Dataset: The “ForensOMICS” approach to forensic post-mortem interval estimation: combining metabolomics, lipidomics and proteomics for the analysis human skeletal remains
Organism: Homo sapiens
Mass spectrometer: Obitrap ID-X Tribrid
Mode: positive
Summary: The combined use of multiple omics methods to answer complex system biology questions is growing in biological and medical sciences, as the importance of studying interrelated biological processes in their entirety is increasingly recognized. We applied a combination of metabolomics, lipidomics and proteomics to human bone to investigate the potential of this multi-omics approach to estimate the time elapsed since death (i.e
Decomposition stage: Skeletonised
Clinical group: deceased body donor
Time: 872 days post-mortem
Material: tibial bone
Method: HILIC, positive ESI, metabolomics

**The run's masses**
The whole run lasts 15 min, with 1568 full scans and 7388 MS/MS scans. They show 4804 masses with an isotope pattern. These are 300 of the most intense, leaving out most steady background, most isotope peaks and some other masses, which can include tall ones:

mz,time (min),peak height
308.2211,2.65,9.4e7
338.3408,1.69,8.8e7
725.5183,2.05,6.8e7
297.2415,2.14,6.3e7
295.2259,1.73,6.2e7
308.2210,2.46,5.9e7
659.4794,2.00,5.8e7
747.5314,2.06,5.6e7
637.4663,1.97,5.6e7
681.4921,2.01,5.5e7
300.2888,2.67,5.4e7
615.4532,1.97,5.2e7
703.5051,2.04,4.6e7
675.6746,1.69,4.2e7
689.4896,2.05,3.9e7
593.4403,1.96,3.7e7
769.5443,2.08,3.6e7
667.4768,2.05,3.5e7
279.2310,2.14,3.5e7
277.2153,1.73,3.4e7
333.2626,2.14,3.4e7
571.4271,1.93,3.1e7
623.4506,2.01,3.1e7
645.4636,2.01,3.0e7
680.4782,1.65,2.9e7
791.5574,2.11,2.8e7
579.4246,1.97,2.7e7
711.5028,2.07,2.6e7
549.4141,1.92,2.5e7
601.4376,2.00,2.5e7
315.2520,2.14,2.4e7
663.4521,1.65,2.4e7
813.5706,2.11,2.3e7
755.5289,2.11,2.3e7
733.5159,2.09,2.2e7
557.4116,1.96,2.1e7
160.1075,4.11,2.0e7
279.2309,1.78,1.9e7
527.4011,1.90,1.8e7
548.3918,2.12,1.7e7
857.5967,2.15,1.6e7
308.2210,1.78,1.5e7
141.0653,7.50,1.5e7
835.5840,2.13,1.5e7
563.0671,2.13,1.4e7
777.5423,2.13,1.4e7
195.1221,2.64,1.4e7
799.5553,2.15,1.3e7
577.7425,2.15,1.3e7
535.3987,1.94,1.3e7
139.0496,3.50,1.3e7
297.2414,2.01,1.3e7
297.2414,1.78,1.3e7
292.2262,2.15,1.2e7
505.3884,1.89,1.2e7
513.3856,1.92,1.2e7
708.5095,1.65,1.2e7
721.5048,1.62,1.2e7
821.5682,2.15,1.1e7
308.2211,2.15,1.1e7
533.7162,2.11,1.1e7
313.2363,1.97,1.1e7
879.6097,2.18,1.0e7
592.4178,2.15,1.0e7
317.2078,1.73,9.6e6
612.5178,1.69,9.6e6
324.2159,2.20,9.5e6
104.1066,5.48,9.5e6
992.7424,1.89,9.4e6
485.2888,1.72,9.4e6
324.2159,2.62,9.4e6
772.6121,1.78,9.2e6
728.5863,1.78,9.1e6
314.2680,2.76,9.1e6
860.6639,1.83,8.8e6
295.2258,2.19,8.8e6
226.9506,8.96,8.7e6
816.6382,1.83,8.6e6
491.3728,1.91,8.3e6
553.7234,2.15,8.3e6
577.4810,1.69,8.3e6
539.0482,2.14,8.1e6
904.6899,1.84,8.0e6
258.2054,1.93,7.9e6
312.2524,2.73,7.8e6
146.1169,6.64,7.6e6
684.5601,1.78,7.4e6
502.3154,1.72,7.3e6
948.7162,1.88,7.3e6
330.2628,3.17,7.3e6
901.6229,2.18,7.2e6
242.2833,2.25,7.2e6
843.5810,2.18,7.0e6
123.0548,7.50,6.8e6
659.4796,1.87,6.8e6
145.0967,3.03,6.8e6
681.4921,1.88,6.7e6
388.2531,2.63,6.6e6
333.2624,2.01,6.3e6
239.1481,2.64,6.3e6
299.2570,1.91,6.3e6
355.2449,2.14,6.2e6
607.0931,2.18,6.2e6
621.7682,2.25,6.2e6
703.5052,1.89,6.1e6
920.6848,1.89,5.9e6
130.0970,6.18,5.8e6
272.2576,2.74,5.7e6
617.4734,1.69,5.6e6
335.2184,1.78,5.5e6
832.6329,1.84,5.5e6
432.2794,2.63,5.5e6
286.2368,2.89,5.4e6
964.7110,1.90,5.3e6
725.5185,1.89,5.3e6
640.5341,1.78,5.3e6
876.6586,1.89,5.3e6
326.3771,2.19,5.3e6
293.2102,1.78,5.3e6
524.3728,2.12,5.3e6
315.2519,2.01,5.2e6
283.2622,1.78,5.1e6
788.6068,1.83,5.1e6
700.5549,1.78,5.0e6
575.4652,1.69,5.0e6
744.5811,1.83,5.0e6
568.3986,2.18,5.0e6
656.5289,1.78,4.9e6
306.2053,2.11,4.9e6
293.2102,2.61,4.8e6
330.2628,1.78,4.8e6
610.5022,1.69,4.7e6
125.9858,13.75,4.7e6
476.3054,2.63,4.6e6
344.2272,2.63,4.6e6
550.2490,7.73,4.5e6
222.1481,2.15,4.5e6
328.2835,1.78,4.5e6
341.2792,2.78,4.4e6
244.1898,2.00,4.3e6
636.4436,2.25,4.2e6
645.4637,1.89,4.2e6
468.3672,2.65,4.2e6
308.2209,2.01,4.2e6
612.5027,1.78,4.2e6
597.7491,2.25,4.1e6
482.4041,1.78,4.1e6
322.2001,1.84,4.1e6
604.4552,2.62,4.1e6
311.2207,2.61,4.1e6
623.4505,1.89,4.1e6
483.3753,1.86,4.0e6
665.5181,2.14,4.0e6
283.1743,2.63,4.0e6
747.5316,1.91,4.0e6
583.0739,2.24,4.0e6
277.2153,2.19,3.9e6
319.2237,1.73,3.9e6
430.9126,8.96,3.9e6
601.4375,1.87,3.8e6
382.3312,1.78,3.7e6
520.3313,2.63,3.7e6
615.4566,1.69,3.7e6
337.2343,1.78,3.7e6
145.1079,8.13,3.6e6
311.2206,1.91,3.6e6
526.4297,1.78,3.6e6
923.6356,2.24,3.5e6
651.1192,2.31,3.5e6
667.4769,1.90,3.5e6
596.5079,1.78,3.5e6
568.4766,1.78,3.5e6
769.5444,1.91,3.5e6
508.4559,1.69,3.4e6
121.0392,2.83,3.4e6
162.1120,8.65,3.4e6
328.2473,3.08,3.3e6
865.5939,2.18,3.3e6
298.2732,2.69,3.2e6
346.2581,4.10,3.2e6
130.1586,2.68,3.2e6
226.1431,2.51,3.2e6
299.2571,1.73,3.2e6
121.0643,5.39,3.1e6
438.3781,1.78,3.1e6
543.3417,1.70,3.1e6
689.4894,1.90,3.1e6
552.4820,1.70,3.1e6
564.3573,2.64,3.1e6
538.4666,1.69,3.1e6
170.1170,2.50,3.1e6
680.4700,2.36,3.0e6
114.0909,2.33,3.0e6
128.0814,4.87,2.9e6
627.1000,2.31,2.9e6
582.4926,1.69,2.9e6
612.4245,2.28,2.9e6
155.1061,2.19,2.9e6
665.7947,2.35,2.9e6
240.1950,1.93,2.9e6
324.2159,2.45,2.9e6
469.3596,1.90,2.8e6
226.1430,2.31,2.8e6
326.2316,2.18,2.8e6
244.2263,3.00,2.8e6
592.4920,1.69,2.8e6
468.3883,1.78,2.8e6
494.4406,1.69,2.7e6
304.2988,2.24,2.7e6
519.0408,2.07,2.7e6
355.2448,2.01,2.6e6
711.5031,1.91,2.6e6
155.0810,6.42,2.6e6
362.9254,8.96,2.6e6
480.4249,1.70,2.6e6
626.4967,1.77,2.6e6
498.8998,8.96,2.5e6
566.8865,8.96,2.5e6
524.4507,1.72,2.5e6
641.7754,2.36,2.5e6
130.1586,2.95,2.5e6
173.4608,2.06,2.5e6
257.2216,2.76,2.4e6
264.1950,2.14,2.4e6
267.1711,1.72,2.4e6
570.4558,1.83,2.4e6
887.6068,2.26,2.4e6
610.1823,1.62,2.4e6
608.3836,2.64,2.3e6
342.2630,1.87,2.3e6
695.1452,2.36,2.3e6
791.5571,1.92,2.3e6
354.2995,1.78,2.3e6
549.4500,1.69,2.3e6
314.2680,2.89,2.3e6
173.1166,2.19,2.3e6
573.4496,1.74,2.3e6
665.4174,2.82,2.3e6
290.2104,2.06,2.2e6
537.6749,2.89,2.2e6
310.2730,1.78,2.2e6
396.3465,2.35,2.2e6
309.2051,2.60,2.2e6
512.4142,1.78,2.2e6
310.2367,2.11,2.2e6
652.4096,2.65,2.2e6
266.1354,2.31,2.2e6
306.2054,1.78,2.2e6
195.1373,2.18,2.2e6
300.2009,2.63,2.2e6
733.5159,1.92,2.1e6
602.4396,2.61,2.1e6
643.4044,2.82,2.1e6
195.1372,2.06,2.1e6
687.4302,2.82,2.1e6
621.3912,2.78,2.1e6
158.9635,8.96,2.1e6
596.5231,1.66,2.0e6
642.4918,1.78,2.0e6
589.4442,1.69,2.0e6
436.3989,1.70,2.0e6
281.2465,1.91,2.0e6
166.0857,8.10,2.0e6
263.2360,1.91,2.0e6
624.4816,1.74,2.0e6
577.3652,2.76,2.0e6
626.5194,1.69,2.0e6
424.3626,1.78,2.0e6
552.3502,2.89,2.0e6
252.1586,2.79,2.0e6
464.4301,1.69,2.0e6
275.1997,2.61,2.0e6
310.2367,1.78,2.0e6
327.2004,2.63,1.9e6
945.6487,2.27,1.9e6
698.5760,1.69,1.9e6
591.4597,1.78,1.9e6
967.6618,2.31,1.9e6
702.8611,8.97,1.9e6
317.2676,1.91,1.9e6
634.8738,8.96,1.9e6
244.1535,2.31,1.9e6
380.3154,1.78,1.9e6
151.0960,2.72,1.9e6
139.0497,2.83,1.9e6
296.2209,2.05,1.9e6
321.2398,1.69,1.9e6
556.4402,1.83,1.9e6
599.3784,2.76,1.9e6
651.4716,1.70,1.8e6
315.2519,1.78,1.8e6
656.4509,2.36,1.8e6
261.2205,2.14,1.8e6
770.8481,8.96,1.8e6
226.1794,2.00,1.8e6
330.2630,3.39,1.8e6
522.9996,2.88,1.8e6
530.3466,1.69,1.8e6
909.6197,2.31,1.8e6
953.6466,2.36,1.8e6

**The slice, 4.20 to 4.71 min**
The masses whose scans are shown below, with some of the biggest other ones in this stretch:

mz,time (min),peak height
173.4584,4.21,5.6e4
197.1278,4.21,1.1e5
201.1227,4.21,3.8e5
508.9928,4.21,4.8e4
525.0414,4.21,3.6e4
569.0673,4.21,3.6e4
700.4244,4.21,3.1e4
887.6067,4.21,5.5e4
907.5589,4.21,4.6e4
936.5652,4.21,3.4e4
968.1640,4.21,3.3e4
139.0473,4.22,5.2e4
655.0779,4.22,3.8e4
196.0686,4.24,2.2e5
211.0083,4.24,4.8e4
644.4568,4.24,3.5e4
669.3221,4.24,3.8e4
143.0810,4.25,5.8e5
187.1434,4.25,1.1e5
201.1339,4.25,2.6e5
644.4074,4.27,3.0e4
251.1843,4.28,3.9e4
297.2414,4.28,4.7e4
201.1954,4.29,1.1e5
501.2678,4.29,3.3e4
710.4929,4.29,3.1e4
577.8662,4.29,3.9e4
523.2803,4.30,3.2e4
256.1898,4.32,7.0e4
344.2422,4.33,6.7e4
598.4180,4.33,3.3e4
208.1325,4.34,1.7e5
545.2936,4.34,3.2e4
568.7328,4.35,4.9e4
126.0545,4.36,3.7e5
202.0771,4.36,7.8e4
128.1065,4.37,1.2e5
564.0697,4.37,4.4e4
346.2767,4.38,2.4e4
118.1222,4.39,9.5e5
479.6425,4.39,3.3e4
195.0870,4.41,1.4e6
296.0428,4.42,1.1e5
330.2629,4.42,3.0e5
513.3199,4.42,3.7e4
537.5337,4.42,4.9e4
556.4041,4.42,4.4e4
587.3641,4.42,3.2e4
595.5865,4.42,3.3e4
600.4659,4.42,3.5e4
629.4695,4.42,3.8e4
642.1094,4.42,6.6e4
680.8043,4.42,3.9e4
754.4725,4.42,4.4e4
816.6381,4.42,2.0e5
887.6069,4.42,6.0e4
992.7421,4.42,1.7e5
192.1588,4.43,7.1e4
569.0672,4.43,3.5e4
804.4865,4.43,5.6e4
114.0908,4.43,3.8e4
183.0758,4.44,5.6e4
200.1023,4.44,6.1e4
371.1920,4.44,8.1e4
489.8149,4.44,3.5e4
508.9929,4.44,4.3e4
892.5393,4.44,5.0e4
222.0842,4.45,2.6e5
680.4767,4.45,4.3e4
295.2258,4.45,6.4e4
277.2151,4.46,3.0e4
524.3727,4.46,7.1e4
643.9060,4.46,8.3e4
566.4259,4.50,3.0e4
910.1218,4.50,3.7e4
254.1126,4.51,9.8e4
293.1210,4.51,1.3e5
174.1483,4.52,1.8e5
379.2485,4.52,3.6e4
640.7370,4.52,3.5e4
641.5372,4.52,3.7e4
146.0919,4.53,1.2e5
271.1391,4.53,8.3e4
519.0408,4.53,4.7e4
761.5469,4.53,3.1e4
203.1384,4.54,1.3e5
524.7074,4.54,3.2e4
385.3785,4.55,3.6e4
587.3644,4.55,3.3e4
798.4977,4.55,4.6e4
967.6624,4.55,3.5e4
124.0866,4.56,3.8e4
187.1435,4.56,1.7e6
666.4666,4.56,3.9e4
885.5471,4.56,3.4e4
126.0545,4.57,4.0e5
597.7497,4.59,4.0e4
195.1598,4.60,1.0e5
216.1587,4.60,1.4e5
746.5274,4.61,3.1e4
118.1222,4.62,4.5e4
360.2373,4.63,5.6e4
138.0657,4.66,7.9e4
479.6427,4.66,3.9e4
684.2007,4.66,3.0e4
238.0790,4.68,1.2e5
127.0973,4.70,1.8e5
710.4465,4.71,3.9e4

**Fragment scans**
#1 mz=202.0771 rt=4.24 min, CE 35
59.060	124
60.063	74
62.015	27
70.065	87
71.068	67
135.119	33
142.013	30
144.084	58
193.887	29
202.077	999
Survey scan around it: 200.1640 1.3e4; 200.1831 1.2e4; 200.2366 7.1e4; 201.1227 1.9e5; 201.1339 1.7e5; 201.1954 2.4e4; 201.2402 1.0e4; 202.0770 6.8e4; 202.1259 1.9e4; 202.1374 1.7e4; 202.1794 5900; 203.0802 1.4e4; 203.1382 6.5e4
No annotation.

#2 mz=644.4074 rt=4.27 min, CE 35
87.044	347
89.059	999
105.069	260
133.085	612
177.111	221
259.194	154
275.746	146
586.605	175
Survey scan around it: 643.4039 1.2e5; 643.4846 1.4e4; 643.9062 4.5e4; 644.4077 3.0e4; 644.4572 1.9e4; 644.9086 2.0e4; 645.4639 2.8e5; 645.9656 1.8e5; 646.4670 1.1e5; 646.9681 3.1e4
No annotation. The spectrum may be mixed.

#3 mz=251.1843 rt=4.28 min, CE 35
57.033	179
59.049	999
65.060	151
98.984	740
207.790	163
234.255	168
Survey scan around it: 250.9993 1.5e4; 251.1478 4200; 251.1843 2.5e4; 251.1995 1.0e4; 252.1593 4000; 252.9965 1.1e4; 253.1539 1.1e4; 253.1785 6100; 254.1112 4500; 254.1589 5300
Likely formula C12H26O5 ([M+H]+, ion C12H27O5+). The spectrum may be mixed.

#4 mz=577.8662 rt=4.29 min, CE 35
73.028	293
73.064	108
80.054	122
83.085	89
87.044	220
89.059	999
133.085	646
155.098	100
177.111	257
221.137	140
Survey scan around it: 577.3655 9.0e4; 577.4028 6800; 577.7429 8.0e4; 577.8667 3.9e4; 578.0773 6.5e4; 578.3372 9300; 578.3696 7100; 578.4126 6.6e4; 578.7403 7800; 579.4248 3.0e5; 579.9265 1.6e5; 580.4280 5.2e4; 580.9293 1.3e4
Not annotated. The spectrum may be mixed.

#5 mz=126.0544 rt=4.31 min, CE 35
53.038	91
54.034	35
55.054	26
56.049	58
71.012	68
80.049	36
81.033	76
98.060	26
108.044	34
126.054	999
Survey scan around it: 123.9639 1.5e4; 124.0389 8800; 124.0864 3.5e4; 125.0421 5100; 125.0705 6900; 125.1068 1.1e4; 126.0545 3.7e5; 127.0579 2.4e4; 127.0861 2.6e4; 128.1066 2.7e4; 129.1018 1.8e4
Likely formula C6H7NO2 ([M+H]+, ion C6H8NO2+). Estimated probability 0.99.
Ranked candidates for C6H7NO2 [M+H]+: 2-methyl-4H-1,4-oxazepin-5-one, CC1=CNC(=O)C=CO1 6% | Cc1occc(=O)c1N (in silico) 4% | Cc1c(N)occc1=O (in silico) 3% | something else 87%
Fragment ions: 53.038 C4H5+ (C2H3NO2 lost) | 54.034 C3H4N+ (C3H4O2 lost) | 55.054 C4H7+ (C2HNO2 lost) | 56.049 C3H6N+ (C3H2O2 lost) | 71.012 C3H3O2+ (C3H5N lost) | 80.049 C5H6N+ (CH2O2 lost) | 81.033 C5H5O+ (CH3NO lost) | 98.060 C5H8NO+ (CO lost) | 108.044 C6H6NO+ (H2O lost) | 126.054 C6H8NO2+ precursor

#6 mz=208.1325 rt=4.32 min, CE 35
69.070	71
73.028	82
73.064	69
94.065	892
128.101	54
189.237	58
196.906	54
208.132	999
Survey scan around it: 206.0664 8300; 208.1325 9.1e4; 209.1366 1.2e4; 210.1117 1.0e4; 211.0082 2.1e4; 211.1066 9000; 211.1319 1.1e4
Likely formula C12H18NO2 ([M]+, ion C12H18NO2+). Estimated probability 0.71.
Fragment ions: 69.070 C5H9+ | 73.028 C3H5O2+ | 73.064 C4H9O+ | 94.065 C6H8N+ | 208.132 C12H18NO2+ precursor

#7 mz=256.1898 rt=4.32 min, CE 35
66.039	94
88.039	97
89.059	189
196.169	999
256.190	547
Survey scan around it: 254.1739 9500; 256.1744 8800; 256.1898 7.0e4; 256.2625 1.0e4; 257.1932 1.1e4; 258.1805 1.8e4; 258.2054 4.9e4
Composition C14H26NO3+; not identified further. Estimated probability 0.93.
Fragment ions: 88.039 C3H6NO2+ | 196.169 C12H22NO+ (C2H4O2 lost) | 256.190 C14H26NO3+ precursor

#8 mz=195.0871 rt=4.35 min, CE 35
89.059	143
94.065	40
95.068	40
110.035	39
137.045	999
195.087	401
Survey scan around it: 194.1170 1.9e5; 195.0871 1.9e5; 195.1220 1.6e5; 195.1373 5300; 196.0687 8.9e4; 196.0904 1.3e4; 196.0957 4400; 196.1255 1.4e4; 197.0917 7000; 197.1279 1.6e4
Likely formula C8H10N4O2 ([M+H]+, ion C8H11N4O2+). Estimated probability 0.98.
Ranked candidates for C8H10N4O2 [M+H]+: 9-(3-hydroxypropyl)-1H-purin-6-one, O=c1[nH]cnc2c1ncn2CCCO 18% | 9-(2-hydroxypropyl)-1H-purin-6-one, CC(O)Cn1cnc2c(=O)[nH]cnc21 5% | OCCCOc1ncnc2nc[nH]c12 (in silico) 4% | something else 73%
Fragment ions: 94.065 C6H8N+ | 137.045 C5H5N4O+ (C3H6O lost) | 195.087 C8H11N4O2+ precursor

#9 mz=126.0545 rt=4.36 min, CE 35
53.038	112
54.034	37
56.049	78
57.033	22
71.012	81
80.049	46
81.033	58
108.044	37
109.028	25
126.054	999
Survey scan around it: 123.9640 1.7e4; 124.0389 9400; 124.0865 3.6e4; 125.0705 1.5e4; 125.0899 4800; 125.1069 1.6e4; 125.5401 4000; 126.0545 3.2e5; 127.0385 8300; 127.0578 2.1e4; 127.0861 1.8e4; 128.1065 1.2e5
Likely formula C6H7NO2 ([M+H]+, ion C6H8NO2+). Estimated probability 0.99.
Ranked candidates for C6H7NO2 [M+H]+: 2-methyl-4H-1,4-oxazepin-5-one, CC1=CNC(=O)C=CO1 6% | Cc1occc(=O)c1N (in silico) 4% | Cc1c(N)occc1=O (in silico) 3% | something else 87%
Fragment ions: 53.038 C4H5+ (C2H3NO2 lost) | 54.034 C3H4N+ (C3H4O2 lost) | 56.049 C3H6N+ (C3H2O2 lost) | 57.033 C3H5O+ (C3H3NO lost) | 71.012 C3H3O2+ (C3H5N lost) | 80.049 C5H6N+ (CH2O2 lost) | 81.033 C5H5O+ (CH3NO lost) | 108.044 C6H6NO+ (H2O lost) | 109.028 C6H5O2+ (NH3 lost) | 126.054 C6H8NO2+ precursor

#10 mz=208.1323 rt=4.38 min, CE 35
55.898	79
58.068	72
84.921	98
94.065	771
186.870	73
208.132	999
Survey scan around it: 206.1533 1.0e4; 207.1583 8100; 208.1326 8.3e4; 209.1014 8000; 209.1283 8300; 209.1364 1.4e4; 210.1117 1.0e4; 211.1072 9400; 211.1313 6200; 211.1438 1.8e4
Composition C12H18NO2+; not identified further. Estimated probability 0.92.
Fragment ions: 94.065 C6H8N+ | 208.132 C12H18NO2+ precursor

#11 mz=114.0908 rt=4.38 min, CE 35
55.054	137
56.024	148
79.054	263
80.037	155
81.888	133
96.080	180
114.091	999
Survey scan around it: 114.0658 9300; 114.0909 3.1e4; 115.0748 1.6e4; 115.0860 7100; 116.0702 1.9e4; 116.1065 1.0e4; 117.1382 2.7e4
Composition C6H12NO+; not identified further. Estimated probability 1.00.
Fragment ions: 55.054 C4H7+ (C2H5NO lost) | 79.054 C6H7+ (H2O + NH3 lost) | 96.080 C6H10N+ (H2O lost) | 114.091 C6H12NO+ precursor

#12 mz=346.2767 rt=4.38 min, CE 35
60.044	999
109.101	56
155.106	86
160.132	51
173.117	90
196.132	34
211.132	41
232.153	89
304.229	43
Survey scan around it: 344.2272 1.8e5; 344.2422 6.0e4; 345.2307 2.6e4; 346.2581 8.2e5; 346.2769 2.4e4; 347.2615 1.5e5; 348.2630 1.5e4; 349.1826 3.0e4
Unassigned. The spectrum may be mixed.

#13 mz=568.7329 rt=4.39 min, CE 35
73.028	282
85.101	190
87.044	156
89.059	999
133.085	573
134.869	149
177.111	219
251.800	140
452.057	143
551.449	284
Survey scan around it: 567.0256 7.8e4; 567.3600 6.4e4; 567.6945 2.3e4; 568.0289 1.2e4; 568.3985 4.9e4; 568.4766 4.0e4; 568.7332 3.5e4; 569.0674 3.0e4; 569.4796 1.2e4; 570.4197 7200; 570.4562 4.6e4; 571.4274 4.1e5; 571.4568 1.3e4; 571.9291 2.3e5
Not annotated. The spectrum may be mixed.

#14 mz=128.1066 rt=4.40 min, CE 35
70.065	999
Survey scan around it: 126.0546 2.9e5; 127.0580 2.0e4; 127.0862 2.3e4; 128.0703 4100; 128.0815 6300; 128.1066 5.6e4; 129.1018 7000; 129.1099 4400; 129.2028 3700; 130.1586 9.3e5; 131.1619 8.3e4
Composition C7H14NO+; not identified further. Estimated probability 0.97.
Ranked candidates for C7H13NO [M+H]+: 1-[(2R)-Pyrrolidin-2-yl]propan-2-one, CC(=O)CC1CCCN1 13% | 4-(azetidin-1-yl)butan-2-one, CC(=O)CCN1CCC1 4% | something else 83%
Fragment ions: 70.065 C4H8N+ (C3H6O lost)

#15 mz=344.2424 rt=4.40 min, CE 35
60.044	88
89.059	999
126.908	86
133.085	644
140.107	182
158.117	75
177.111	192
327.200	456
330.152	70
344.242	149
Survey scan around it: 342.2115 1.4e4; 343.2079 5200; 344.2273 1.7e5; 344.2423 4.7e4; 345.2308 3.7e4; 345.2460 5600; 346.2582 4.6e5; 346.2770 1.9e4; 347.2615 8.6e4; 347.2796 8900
Tentative composition C18H34NO5+. The call may need more than this one scan. Estimated probability 0.84. The spectrum may be mixed.
Fragment ions: 60.044 C2H6NO+ | 140.107 C8H14NO+ | 158.117 C8H16NO2+ | 344.242 C18H34NO5+ precursor

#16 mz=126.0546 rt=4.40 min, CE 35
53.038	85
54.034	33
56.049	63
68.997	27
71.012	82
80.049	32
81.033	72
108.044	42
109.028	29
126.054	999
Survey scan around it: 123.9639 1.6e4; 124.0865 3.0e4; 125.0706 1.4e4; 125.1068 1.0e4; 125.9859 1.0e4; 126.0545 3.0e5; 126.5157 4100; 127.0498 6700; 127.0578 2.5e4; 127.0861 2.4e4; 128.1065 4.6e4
Likely formula C6H7NO2 ([M+H]+, ion C6H8NO2+). Estimated probability 0.99.
Ranked candidates for C6H7NO2 [M+H]+: 2-methyl-4H-1,4-oxazepin-5-one, CC1=CNC(=O)C=CO1 6% | Cc1occc(=O)c1N (in silico) 4% | Cc1c(N)occc1=O (in silico) 3% | something else 87%
Fragment ions: 53.038 C4H5+ (C2H3NO2 lost) | 54.034 C3H4N+ (C3H4O2 lost) | 56.049 C3H6N+ (C3H2O2 lost) | 68.997 C3HO2+ (C3H7N lost) | 71.012 C3H3O2+ (C3H5N lost) | 80.049 C5H6N+ (CH2O2 lost) | 81.033 C5H5O+ (CH3NO lost) | 108.044 C6H6NO+ (H2O lost) | 109.028 C6H5O2+ (NH3 lost) | 126.054 C6H8NO2+ precursor

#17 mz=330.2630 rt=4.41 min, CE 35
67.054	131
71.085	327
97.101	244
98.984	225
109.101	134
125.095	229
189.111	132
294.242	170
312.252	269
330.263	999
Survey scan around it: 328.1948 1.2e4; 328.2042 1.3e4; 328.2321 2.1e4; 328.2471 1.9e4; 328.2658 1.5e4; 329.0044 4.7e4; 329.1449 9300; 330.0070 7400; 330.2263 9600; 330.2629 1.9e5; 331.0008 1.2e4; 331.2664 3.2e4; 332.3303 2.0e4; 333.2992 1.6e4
Composition C18H36NO4+; not identified further. Estimated probability 0.97.
Fragment ions: 67.054 C5H7+ | 71.085 C5H11+ | 97.101 C7H13+ | 109.101 C8H13+ | 125.095 C8H13O+ | 189.111 C9H17O4+ | 294.242 C18H32NO2+ (2 H2O lost) | 312.252 C18H34NO3+ (H2O lost) | 330.263 C18H36NO4+ precursor

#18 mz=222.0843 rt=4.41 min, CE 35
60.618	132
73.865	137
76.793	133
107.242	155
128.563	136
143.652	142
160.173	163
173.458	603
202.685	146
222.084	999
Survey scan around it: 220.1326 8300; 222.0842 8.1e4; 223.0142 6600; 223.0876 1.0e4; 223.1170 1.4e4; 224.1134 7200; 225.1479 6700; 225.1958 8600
Composition C8H13N3NaO3+; not identified further. Another ion of the same compound would help confirm this. Some main peaks are unassigned, so the spectrum may be mixed.

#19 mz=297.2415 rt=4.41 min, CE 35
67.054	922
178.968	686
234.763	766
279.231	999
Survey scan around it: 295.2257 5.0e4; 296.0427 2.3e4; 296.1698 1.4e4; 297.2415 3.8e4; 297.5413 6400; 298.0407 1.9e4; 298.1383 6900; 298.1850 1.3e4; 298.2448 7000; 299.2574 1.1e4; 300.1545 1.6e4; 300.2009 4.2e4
Composition C18H33O3+; not identified further. Estimated probability 1.00.
Fragment ions: 67.054 C5H7+ | 279.231 C18H31O2+ (H2O lost)

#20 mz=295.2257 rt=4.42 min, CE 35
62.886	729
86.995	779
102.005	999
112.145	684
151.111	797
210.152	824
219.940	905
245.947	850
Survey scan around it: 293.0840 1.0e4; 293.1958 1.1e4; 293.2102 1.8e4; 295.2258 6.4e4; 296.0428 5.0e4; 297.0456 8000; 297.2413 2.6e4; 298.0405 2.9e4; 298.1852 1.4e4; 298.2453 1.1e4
Tentative composition C18H31O3+. This scan alone may not settle the call. Some main peaks are unassigned, so the spectrum may be mixed.

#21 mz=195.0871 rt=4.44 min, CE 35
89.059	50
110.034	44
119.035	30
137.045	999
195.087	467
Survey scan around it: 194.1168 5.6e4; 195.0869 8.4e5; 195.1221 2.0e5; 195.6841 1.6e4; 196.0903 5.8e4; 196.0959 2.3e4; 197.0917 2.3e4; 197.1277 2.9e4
Likely formula C8H10N4O2 ([M+H]+, ion C8H11N4O2+). Estimated probability 0.99. Class: Imidazopyrimidines.
Ranked candidates for C8H10N4O2 [M+H]+: 9-(3-hydroxypropyl)-1H-purin-6-one, O=c1[nH]cnc2c1ncn2CCCO 18% | 9-(2-hydroxypropyl)-1H-purin-6-one, CC(O)Cn1cnc2c(=O)[nH]cnc21 5% | OCCCOc1ncnc2nc[nH]c12 (in silico) 4% | something else 73%
Fragment ions: 110.034 C4H4N3O+ (C4H7NO lost) | 137.045 C5H5N4O+ (C3H6O lost) | 195.087 C8H11N4O2+ precursor

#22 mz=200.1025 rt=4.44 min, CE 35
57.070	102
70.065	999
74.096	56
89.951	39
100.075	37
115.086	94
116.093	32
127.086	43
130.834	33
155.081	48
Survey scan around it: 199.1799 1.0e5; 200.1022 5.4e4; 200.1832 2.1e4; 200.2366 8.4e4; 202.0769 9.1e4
Likely formula C8H13N3O3 ([M+H]+, ion C8H14N3O3+). Estimated probability 0.96.
Ranked candidates for C8H13N3O3 [M+H]+: 1-(2-formamidoacetyl)pyrrolidine-2-carboxamide, NC(=O)C1CCCN1C(=O)CNC=O 42% | something else 58%
Fragment ions: 57.070 C4H9+ | 70.065 C4H8N+ | 74.096 C4H12N+ | 115.086 C5H11N2O+ (C3H3NO2 lost) | 127.086 C6H11N2O+ (C2H3NO2 lost) | 155.081 C7H11N2O2+ (CH3NO lost)

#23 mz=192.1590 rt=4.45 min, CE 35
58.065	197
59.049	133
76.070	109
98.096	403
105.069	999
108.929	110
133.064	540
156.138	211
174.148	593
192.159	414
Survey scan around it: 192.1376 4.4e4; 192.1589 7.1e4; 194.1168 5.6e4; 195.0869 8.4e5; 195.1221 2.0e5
Likely Triisopropanolamine, CC(O)CN(CC(C)O)CC(C)O (C9H21NO3, [M+H]+). Estimated probability 0.84. Class: Organonitrogen compounds.
Ranked candidates for C9H21NO3 [M+H]+: Triisopropanolamine, CC(O)CN(CC(C)O)CC(C)O 84% | something else 16%
Fragment ions: 58.065 C3H8N+ | 59.049 C3H7O+ | 98.096 C6H12N+ | 105.069 C8H9+ | 156.138 C9H18NO+ (2 H2O lost) | 174.148 C9H20NO2+ (H2O lost) | 192.159 C9H22NO3+ precursor

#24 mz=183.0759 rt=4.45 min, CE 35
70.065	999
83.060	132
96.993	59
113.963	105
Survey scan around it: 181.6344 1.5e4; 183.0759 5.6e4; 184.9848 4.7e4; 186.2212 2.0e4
Likely formula C8H10N2O3 ([M+H]+, ion C8H11N2O3+). Estimated probability 0.90.
Fragment ions: 70.065 C4H8N+ | 83.060 C4H7N2+

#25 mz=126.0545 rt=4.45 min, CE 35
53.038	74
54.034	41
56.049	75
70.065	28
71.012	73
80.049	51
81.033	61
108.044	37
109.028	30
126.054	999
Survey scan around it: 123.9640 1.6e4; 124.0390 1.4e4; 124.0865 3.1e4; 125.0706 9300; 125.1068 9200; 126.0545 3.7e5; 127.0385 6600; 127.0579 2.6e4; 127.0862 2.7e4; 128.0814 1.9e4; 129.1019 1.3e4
Composition C6H8NO2+; not identified further. Estimated probability 1.00.
Fragment ions: 53.038 C4H5+ (C2H3NO2 lost) | 54.034 C3H4N+ (C3H4O2 lost) | 56.049 C3H6N+ (C3H2O2 lost) | 70.065 C4H8N+ (C2O2 lost) | 71.012 C3H3O2+ (C3H5N lost) | 80.049 C5H6N+ (CH2O2 lost) | 81.033 C5H5O+ (CH3NO lost) | 108.044 C6H6NO+ (H2O lost) | 109.028 C6H5O2+ (NH3 lost) | 126.054 C6H8NO2+ precursor

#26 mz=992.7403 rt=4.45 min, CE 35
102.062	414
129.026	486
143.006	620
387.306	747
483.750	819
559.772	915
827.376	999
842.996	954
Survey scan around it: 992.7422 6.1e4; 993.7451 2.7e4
Tentative composition C57H102NO12+. This scan alone may not settle the call. Some main peaks are unassigned, so the spectrum may be mixed.

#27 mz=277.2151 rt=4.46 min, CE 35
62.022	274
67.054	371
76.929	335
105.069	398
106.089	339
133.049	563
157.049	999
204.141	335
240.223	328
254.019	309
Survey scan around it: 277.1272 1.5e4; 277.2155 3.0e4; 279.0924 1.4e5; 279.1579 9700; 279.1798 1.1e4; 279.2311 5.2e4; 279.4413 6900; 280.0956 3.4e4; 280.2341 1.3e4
Tentative composition C18H29O2+. Some main peaks are unassigned, so the spectrum may be mixed.

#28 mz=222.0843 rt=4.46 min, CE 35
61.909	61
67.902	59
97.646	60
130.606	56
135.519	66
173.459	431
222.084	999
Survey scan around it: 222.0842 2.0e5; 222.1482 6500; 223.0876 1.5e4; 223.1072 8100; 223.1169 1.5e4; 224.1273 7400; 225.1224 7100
Appears at about the same time as scan 22, and together they fit one molecule, C8H13N3O3, as [M+H]+ there and [M+Na]+ here. That would make the ion C8H13N3NaO3+.

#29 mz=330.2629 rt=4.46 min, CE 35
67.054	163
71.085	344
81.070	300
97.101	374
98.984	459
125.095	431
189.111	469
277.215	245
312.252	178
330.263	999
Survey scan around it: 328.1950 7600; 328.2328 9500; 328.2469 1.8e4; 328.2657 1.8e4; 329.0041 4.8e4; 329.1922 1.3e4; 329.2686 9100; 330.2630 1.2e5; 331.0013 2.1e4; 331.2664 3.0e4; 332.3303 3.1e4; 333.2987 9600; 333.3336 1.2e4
Composition C18H36NO4+; not identified further. Estimated probability 0.97. Class: Fatty Acyls.
Fragment ions: 67.054 C5H7+ | 71.085 C5H11+ | 81.070 C6H9+ | 97.101 C7H13+ | 125.095 C8H13O+ | 189.111 C9H17O4+ | 277.215 C18H29O2+ (2 H2O + NH3 lost) | 312.252 C18H34NO3+ (H2O lost) | 330.263 C18H36NO4+ precursor

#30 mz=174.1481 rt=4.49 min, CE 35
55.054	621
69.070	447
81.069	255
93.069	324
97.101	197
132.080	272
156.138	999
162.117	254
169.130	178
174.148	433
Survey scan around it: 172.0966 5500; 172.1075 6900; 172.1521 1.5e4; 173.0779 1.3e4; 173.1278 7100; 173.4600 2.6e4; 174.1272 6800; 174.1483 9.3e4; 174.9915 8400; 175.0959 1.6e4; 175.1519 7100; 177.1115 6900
Composition C9H20NO2+; not identified further. Estimated probability 1.00.
Fragment ions: 55.054 C4H7+ | 69.070 C5H9+ | 81.069 C6H9+ | 93.069 C7H9+ | 97.101 C7H13+ (C2H7NO2 lost) | 156.138 C9H18NO+ (H2O lost) | 174.148 C9H20NO2+ precursor

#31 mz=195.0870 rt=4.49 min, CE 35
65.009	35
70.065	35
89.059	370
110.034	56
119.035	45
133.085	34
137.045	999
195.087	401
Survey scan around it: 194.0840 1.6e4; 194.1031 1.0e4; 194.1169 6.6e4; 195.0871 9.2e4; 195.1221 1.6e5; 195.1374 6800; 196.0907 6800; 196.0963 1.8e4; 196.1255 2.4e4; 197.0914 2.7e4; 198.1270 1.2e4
Likely formula C8H10N4O2 ([M+H]+, ion C8H11N4O2+). Estimated probability 0.99. Class: Imidazopyrimidines.
Ranked candidates for C8H10N4O2 [M+H]+: 9-(3-hydroxypropyl)-1H-purin-6-one, O=c1[nH]cnc2c1ncn2CCCO 18% | 9-(2-hydroxypropyl)-1H-purin-6-one, CC(O)Cn1cnc2c(=O)[nH]cnc21 5% | OCCCOc1ncnc2nc[nH]c12 (in silico) 4% | something else 73%
Fragment ions: 110.034 C4H4N3O+ (C4H7NO lost) | 119.035 C5H3N4+ (C3H8O2 lost) | 137.045 C5H5N4O+ (C3H6O lost) | 195.087 C8H11N4O2+ precursor

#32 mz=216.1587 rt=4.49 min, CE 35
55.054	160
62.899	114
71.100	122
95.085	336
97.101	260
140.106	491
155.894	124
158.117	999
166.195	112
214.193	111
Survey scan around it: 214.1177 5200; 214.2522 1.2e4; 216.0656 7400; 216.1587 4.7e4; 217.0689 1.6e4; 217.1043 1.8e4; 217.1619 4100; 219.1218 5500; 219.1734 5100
[M+H]+ of C11H21NO3; best candidate, uncertain: CC(=O)CC(C)NCCCCCC(=O)O. Estimated probability 0.53.
Ranked candidates for C11H21NO3 [M+H]+: CC(=O)CC(C)NCCCCCC(=O)O 53% | something else 47%
Fragment ions: 55.054 C4H7+ | 95.085 C7H11+ | 97.101 C7H13+ | 140.106 C8H14NO+ (C3H8O2 lost) | 158.117 C8H16NO2+ (C3H6O lost)

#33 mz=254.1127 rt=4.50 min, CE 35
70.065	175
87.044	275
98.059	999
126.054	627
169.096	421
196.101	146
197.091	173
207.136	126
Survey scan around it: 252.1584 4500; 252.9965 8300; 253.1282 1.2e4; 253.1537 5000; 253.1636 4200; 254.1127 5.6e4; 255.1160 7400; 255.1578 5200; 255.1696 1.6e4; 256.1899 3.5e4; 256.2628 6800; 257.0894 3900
Composition C11H16N3O4+; not identified further. Estimated probability 0.99.
Fragment ions: 70.065 C4H8N+ | 87.044 C4H7O2+ | 98.059 C5H8NO+ | 126.054 C6H8NO2+ | 169.096 C8H13N2O2+ (C3H3NO2 lost) | 197.091 C9H13N2O3+ (C2H3NO lost)

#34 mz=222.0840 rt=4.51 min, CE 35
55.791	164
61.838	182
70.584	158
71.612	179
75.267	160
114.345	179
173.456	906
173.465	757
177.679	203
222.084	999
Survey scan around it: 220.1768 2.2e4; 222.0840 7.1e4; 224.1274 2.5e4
Appears at about the same time as scan 22, and together they fit one molecule, C8H13N3O3, as [M+H]+ there and [M+Na]+ here. The ion is then C8H13N3NaO3+.

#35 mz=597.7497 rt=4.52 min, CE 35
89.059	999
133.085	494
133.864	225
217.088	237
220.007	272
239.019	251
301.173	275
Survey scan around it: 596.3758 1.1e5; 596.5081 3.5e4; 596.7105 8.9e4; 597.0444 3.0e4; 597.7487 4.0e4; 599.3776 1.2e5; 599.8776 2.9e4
No annotation.

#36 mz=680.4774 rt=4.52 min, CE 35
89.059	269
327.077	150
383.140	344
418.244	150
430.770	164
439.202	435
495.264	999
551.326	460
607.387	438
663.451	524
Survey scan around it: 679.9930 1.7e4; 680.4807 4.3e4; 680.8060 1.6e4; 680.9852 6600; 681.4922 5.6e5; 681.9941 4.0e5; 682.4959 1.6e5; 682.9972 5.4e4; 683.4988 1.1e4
[M+NH4]+ of C42H63O4P; best candidate, uncertain: Tris(2,4-di-tert-butylphenyl)phosphate, CC(C)(C)c1ccc(OP(=O)(Oc2ccc(C(C)(C)C)cc2C(C)(C)C)Oc2ccc(C(C)(C)C)cc2C(C)(C)C)c(C(C)(C)C)c1. Estimated probability 0.52.
Ranked candidates for C42H63O4P [M+NH4]+: Tris(2,4-di-tert-butylphenyl)phosphate, CC(C)(C)c1ccc(OP(=O)(Oc2ccc(C(C)(C)C)cc2C(C)(C)C)Oc2ccc(C(C)(C)C)cc2C(C)(C)C)c(C(C)(C)C)c1 52% | something else 48%
Fragment ions: 327.077 C18H16O4P+ | 439.202 C26H32O4P+ | 495.264 C30H40O4P+ | 551.326 C34H48O4P+ | 607.387 C38H56O4P+ (C4H11N lost) | 663.451 C42H64O4P+ (NH3 lost)

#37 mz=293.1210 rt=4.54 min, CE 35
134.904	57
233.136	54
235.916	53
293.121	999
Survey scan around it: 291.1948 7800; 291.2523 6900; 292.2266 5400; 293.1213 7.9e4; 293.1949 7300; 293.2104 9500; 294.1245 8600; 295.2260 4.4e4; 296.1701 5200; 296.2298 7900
Tentative composition C11H18N4NaO4+. This scan alone may not settle the call.

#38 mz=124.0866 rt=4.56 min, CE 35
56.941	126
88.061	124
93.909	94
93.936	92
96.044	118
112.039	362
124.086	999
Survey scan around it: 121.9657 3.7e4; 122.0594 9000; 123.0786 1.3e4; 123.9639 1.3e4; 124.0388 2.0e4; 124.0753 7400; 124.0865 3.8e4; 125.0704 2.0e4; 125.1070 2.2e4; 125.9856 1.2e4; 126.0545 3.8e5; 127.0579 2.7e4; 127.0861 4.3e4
Composition C6H10N3+; not identified further. This scan alone may not settle the call. The spectrum may be mixed.

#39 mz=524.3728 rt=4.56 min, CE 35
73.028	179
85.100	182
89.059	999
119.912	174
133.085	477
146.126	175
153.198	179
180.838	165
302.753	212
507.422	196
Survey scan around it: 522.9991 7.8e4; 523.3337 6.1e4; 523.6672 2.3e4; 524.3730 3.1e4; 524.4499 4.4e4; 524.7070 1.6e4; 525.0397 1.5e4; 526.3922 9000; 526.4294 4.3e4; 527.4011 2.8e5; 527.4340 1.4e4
Not annotated. The spectrum may be mixed.

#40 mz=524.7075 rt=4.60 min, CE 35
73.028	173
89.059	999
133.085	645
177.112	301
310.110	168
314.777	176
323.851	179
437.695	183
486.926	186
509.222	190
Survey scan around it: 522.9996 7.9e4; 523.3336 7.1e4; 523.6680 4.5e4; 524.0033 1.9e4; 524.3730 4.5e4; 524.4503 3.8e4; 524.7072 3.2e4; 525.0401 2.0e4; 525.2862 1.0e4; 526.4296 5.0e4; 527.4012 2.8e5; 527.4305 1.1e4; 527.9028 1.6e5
No annotation. The spectrum may be mixed.

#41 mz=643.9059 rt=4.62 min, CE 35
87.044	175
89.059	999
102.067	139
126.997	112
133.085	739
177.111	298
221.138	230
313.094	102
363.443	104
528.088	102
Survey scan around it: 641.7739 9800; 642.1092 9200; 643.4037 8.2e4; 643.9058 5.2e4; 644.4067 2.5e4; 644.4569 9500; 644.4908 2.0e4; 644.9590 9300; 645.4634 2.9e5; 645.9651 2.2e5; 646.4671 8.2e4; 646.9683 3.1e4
Unknown. The spectrum may be mixed.

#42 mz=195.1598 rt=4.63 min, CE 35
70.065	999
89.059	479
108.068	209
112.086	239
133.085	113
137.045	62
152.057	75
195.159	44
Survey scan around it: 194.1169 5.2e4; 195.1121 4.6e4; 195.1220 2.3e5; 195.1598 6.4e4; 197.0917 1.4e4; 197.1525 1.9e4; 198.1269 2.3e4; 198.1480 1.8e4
Tentative composition C10H19N4+. Estimated probability 0.78. The spectrum may be mixed.
Fragment ions: 70.065 C4H8N+ | 108.068 C6H8N2+• | 112.086 C5H10N3+ (C5H9N lost) | 195.159 C10H19N4+ precursor

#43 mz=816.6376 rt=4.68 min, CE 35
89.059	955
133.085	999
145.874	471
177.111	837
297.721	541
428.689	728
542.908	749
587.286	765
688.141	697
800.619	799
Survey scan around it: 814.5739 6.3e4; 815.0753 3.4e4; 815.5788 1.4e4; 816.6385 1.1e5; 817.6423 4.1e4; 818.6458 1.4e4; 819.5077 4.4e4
Likely formula C42H86O13 ([M+NH4]+, ion C42H90NO13+). Some main peaks are unassigned, so the spectrum may be mixed.

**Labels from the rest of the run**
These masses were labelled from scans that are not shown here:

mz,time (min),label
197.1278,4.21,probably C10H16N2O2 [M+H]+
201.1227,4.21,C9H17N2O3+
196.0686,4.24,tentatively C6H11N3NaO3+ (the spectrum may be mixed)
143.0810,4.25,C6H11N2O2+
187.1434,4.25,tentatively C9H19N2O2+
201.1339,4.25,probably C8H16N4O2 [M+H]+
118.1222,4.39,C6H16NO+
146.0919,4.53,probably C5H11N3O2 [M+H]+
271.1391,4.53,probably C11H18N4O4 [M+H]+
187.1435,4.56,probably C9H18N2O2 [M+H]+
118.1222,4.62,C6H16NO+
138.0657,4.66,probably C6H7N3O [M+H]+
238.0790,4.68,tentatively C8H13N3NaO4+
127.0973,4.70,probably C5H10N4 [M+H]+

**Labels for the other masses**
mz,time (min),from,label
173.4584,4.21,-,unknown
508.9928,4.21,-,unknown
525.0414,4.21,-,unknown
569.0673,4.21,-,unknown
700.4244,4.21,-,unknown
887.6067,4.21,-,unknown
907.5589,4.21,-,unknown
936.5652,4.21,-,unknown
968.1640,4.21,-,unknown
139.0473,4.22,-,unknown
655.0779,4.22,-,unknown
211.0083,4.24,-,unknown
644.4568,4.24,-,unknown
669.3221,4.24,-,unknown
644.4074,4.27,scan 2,unknown
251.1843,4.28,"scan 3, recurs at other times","probably C12H26O5 [M+H]+ (the spectrum may be mixed) (perhaps background, or a peak's tail)"
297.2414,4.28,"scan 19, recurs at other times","C18H33O3+ (perhaps background, or a peak's tail)"
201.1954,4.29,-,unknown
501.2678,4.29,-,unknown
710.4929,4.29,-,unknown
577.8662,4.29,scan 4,unknown
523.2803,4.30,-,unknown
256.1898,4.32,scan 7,C14H26NO3+
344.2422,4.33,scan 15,tentatively C18H34NO5+ (the spectrum may be mixed)
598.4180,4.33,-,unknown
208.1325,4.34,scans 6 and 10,probably C12H18NO2 [M]+
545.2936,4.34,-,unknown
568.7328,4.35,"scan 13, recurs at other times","unknown (perhaps background, or a peak's tail)"
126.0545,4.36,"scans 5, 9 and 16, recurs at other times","probably C6H7NO2 [M+H]+ (perhaps background, or a peak's tail)"
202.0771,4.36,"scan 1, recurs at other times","unknown (perhaps background, or a peak's tail)"
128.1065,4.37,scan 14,C7H14NO+
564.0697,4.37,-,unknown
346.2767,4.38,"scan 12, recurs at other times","unknown (perhaps background, or a peak's tail)"
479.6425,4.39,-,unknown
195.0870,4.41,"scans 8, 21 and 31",probably C8H10N4O2 [M+H]+
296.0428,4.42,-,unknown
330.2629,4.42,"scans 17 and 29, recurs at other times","C18H36NO4+ (perhaps background, or a peak's tail)"
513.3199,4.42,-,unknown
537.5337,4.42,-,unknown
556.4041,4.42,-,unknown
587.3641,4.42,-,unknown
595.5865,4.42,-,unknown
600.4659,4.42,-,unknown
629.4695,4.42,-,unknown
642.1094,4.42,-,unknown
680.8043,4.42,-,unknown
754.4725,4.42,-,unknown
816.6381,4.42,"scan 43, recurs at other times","probably C42H86O13 [M+NH4]+ (the spectrum may be mixed) (perhaps background, or a peak's tail)"
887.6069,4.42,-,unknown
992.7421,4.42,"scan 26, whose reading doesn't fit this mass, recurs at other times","unknown (perhaps background, or a peak's tail)"
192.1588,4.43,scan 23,"likely Triisopropanolamine, C9H21NO3 [M+H]+, usually a lab contaminant"
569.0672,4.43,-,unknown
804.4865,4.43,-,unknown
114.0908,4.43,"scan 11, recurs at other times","C6H12NO+ (perhaps background, or a peak's tail)"
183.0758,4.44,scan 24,probably C8H10N2O3 [M+H]+
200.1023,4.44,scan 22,probably C8H13N3O3 [M+H]+
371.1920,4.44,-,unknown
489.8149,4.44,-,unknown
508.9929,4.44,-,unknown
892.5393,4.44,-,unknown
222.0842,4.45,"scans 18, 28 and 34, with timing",probably [M+Na]+ of the molecule that gives 200.1023 (C8H13N3O3)
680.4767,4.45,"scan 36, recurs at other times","tentatively Tris(2,4-di-tert-butylphenyl)phosphate, C42H63O4P [M+NH4]+, usually a lab contaminant (perhaps background, or a peak's tail)"
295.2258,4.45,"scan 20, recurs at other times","tentatively C18H31O3+ (the spectrum may be mixed) (perhaps background, or a peak's tail)"
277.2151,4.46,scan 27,tentatively C18H29O2+ (the spectrum may be mixed)
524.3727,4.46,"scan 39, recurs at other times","unknown (perhaps background, or a peak's tail)"
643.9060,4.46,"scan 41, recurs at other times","unknown (perhaps background, or a peak's tail)"
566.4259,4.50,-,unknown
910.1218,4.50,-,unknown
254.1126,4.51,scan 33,C11H16N3O4+
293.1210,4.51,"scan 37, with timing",probably [M+Na]+ of the molecule that gives 271.1391 (C11H18N4O4)
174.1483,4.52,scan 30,C9H20NO2+
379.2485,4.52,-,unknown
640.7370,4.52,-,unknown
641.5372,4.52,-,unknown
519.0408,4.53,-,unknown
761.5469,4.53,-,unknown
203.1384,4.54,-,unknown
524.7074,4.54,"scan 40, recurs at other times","unknown (perhaps background, or a peak's tail)"
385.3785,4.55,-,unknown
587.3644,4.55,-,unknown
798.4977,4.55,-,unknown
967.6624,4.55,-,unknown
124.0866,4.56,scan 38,probably C6H10N3+ (the spectrum may be mixed)
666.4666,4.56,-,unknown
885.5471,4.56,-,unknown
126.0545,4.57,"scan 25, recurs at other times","C6H8NO2+ (perhaps background, or a peak's tail)"
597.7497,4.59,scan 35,unknown
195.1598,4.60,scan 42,tentatively C10H19N4+ (the spectrum may be mixed)
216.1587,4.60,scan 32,"tentatively CC(=O)CC(C)NCCCCCC(=O)O, C11H21NO3 [M+H]+"
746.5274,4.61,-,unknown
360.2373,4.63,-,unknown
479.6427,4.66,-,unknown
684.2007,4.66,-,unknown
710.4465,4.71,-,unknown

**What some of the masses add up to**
- At 4.44 min, 2 masses probably come from one molecule, C8H13N3O3: 200.1023 [M+H]+ and 222.0842 [M+Na]+.
- At 4.53 min, 2 masses probably come from one molecule, C11H18N4O4: 271.1391 [M+H]+ and 293.1210 [M+Na]+.